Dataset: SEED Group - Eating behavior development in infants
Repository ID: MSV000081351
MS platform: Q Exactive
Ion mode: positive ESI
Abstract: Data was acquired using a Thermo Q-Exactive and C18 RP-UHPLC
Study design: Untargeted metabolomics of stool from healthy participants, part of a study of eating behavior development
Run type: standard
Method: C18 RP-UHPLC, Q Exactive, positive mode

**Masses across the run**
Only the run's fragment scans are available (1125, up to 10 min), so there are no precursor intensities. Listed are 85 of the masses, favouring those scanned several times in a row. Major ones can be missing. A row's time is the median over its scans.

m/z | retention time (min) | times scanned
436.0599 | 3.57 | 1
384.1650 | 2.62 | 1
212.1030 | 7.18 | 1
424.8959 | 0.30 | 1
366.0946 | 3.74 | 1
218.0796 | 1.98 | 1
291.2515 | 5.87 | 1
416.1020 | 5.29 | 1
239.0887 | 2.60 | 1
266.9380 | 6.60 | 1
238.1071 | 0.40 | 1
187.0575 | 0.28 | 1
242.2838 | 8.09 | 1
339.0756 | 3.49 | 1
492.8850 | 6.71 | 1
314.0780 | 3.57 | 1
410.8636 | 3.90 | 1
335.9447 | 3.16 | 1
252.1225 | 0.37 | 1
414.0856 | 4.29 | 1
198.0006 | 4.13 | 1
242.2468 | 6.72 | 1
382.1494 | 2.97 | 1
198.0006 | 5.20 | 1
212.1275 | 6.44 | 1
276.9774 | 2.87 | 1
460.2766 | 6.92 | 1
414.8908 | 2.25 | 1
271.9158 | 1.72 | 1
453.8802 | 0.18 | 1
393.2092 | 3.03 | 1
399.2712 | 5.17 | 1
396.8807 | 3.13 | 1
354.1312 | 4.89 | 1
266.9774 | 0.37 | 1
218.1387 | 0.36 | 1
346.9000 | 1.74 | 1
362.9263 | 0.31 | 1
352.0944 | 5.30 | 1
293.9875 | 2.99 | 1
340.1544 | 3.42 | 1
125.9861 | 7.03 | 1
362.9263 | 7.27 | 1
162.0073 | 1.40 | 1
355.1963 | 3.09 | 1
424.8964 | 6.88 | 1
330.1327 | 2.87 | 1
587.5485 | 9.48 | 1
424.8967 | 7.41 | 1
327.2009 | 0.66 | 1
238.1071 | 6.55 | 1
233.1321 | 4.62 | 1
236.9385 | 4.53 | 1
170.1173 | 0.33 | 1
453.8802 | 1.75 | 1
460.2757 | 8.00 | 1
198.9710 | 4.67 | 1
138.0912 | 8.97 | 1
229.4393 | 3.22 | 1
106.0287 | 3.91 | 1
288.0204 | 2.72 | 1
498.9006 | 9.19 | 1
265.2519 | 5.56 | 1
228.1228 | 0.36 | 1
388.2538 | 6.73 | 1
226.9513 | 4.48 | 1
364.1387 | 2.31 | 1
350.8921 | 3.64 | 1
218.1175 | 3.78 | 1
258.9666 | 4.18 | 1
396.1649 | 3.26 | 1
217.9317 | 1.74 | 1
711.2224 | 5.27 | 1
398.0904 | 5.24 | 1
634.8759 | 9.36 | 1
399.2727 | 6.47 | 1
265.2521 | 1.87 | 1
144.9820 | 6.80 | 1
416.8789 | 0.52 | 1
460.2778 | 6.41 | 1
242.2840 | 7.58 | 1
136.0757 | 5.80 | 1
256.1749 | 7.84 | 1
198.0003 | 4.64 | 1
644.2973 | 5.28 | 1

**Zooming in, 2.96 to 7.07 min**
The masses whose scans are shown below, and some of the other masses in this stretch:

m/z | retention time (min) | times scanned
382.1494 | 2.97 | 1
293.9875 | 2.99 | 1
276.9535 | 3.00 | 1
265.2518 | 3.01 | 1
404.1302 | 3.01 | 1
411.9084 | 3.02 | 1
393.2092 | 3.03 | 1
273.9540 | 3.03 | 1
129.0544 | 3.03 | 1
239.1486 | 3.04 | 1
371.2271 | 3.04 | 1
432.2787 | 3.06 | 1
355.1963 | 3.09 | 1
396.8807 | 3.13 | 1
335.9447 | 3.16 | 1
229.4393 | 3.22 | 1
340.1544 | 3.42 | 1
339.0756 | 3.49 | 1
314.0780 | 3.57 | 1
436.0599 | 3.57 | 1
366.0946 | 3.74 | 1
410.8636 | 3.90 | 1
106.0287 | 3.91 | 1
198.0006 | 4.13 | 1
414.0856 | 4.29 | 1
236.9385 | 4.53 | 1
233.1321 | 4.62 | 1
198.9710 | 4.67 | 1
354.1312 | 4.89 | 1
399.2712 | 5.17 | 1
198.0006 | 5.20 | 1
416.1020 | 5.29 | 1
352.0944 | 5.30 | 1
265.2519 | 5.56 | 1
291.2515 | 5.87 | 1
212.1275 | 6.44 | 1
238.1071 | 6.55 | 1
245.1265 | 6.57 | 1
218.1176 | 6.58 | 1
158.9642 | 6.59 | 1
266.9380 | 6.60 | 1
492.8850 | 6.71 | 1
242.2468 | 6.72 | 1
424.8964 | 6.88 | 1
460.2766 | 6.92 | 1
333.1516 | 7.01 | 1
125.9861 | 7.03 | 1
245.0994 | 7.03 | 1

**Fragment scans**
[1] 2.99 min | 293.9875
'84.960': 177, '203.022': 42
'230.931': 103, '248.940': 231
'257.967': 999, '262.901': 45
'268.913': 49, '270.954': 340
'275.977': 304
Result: Likely inorganic or metal-containing ion. (p = 0.80)

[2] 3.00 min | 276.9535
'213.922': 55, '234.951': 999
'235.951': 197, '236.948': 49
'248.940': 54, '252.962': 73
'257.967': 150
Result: Likely inorganic or metal-containing ion. (p = 0.80)

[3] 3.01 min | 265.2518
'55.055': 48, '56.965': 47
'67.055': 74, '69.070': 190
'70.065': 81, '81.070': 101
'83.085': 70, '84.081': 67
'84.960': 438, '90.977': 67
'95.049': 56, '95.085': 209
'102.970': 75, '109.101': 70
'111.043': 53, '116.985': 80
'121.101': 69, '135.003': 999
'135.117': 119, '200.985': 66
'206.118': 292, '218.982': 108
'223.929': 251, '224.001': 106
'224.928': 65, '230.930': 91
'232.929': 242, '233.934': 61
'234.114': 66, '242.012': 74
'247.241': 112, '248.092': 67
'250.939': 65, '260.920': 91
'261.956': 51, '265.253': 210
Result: Tentative composition C18H33O+. This ion alone may not settle the call. Much of the strong signal is not assigned to this ion.

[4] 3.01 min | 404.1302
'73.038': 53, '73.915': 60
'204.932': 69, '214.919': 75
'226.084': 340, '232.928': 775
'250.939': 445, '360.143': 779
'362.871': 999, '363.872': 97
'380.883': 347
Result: Composition C18H23NNaO8+; not identified further. This ion alone may not settle the call. Much of the strong signal is not assigned to this ion.

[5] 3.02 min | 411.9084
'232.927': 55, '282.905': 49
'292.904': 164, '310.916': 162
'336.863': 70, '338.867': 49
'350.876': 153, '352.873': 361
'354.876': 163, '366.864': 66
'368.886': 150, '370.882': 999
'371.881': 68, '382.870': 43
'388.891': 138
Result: Likely inorganic or metal-containing ion. (p = 0.80)

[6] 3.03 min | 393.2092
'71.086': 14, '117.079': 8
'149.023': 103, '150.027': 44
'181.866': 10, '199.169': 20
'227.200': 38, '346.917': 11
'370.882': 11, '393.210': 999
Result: [M+Na]+ of C16H34O9, probably Octaethylene glycol, OCCOCCOCCOCCOCCOCCOCCOCCO. (p = 0.86). Class: Organooxygen compounds. This ion alone may not settle the call.
Assigned peaks: 393.210 = C16H34NaO9+ precursor | 227.200 = C14H27O2+ | 199.169 = C12H23O2+ | 149.023 = C8H5O3+ | 71.086 = C5H11+

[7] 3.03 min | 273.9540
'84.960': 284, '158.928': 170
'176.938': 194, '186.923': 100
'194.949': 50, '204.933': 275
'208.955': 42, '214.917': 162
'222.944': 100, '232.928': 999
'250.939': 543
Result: Likely inorganic or metal-containing ion. (p = 0.80)

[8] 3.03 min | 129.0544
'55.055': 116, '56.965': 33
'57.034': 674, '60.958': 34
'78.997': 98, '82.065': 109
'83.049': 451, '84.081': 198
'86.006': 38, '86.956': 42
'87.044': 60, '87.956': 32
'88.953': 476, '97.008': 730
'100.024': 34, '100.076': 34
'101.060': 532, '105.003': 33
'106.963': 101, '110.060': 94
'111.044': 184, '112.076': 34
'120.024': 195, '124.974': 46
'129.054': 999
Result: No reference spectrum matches. Formula: undetermined. Mass differences fit H2O to 111.044, CO to 101.060, CH2O2 to 83.049, C2H2O3 to 55.055. By mass alone: 87.044 C4H7O2+, 57.034 C3H5O+, 55.055 C4H7+.

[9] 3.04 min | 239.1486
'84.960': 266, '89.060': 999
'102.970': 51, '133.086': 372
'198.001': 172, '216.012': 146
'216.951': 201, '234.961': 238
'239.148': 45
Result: [M+H]+ of C10H22O6, probably pentaethylene glycol, OCCOCCOCCOCCOCCO. (p = 0.87). Class: Organooxygen compounds.
Possible structures for C10H22O6 [M+H]+ (probability): pentaethylene glycol, OCCOCCOCCOCCOCCO (0.87) | other (0.13)
Assigned peaks: 239.148 = C10H23O6+ precursor | 133.086 = C6H13O3+ from *CCOCCOCCO | 89.060 = C4H9O2+ from *CCOCCO

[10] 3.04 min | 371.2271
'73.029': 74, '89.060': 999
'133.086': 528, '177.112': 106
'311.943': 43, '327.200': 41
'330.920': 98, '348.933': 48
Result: [M+H]+ of C16H34O9, probably Octaethylene glycol, OCCOCCOCCOCCOCCOCCOCCOCCO. (p = 0.90). Class: Organooxygen compounds.
Possible structures for C16H34O9 [M+H]+ (probability): Octaethylene glycol, OCCOCCOCCOCCOCCOCCOCCOCCO (0.90) | other (0.10)
Assigned peaks: 327.200 = C14H31O8+ (C2H4O lost) | 177.112 = C8H17O4+ from *CCOCCOCCOCCO | 133.086 = C6H13O3+ from *CCOCCOCCO | 89.060 = C4H9O2+ from *CCOCCO | 73.029 = C3H5O2+

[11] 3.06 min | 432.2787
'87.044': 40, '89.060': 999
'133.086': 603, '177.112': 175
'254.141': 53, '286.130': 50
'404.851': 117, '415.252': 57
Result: [M+NH4]+ of C18H38O10, probably Nonaethylene glycol, OCCOCCOCCOCCOCCOCCOCCOCCOCCO. (p = 0.86).
Possible structures for C18H38O10 [M+NH4]+ (probability): Nonaethylene glycol, OCCOCCOCCOCCOCCOCCOCCOCCOCCO (0.86) | other (0.14)
Assigned peaks: 415.252 = C18H39O10+ (NH3 lost) | 177.112 = C8H17O4+ from *CCOCCOCCOCCO | 133.086 = C6H13O3+ from *CCOCCOCCO | 89.060 = C4H9O2+ from *CCOCCO | 87.044 = C4H7O2+

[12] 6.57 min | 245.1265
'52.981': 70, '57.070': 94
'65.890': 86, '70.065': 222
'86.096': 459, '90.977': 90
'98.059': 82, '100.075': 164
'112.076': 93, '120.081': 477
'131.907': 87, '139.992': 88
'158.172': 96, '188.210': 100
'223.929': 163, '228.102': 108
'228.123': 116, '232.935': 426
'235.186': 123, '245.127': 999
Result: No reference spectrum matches. Formula: undetermined. By mass alone: 120.081 C8H10N+, 112.076 C6H10NO+, 86.096 C5H12N+, 70.065 C4H8N+, 57.070 C4H9+.

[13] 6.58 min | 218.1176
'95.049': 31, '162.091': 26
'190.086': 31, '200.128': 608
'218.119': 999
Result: Tentative composition C13H16NO2+. The call may need more than this one scan.

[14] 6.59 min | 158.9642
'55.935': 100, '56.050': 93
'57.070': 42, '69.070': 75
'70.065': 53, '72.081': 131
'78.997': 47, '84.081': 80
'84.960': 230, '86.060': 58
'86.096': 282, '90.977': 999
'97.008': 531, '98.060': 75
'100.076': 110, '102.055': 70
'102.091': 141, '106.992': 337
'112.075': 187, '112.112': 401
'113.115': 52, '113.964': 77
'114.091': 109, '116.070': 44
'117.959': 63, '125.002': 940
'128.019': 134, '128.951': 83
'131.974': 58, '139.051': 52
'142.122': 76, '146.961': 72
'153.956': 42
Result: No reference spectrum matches. Formula: undetermined.

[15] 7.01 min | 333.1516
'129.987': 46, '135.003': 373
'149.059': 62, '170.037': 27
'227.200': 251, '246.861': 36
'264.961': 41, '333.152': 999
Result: Tentative composition C18H22NO5+. What was isolated is the M+1 isotope of that ion.

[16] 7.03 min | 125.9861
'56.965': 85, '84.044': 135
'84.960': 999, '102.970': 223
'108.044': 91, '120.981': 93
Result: Reads as calcium adduct ion (CaC3H4NO2+). (p = 0.65)

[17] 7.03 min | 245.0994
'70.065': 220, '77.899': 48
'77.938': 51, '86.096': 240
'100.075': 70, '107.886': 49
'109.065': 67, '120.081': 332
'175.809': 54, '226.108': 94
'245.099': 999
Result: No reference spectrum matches. Formula: undetermined. By mass alone: 120.081 C8H10N+, 109.065 C7H9O+, 86.096 C5H12N+, 70.065 C4H8N+.

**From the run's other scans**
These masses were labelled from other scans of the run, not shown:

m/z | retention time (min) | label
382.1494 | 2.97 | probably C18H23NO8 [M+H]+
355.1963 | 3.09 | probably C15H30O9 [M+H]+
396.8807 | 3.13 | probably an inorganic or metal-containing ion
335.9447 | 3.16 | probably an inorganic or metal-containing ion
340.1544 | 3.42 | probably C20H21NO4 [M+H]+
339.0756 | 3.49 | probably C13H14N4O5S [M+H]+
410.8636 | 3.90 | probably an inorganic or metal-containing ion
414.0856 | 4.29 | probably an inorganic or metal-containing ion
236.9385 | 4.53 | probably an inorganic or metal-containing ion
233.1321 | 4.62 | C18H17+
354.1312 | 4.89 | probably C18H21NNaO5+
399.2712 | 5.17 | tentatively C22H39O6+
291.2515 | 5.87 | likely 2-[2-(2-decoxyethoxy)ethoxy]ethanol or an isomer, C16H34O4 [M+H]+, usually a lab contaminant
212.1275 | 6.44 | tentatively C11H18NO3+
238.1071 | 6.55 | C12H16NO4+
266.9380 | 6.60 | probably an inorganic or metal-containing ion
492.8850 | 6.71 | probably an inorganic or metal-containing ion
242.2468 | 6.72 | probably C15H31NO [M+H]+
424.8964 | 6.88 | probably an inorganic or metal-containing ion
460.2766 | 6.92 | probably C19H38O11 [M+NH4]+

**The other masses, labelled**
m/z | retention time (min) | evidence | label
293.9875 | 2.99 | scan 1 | probably an inorganic or metal-containing ion
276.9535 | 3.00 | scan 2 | probably an inorganic or metal-containing ion
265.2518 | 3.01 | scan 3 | tentatively C18H33O+ (the spectrum may be mixed)
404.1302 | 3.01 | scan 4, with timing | probably [M+Na]+ of the molecule that gives 382.1494 (C18H23NO8)
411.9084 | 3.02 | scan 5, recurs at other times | probably an inorganic or metal-containing ion (perhaps background, or a peak's tail)
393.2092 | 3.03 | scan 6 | likely Octaethylene glycol, C16H34O9 [M+Na]+, usually a lab contaminant
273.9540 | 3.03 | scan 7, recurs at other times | probably an inorganic or metal-containing ion (perhaps background, or a peak's tail)
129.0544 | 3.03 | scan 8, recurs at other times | unknown (perhaps background, or a peak's tail)
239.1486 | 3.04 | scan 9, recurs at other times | likely pentaethylene glycol, C10H22O6 [M+H]+, usually a lab contaminant (perhaps background, or a peak's tail)
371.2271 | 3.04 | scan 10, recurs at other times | likely Octaethylene glycol, C16H34O9 [M+H]+, usually a lab contaminant (perhaps background, or a peak's tail)
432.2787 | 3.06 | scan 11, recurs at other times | likely Nonaethylene glycol, C18H38O10 [M+NH4]+, usually a lab contaminant (perhaps background, or a peak's tail)
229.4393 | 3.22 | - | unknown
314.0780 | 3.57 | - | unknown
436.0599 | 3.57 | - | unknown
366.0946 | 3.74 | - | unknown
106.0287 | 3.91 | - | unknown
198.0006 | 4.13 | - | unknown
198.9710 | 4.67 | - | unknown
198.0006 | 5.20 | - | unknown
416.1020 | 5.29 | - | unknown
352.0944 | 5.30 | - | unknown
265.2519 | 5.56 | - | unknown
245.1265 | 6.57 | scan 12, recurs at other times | unknown (perhaps background, or a peak's tail)
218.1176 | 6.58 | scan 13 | tentatively C13H16NO2+
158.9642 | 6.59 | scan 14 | unknown
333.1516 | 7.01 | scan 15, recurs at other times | perhaps an isotope peak of C18H22NO5+ (perhaps background, or a peak's tail)
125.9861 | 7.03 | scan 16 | probably a calcium adduct ion
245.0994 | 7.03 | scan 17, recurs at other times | unknown (perhaps background, or a peak's tail)

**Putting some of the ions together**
- At 2.97 min, 2 masses probably come from one molecule, C18H23NO8: 382.1494 [M+H]+ and 404.1302 [M+Na]+.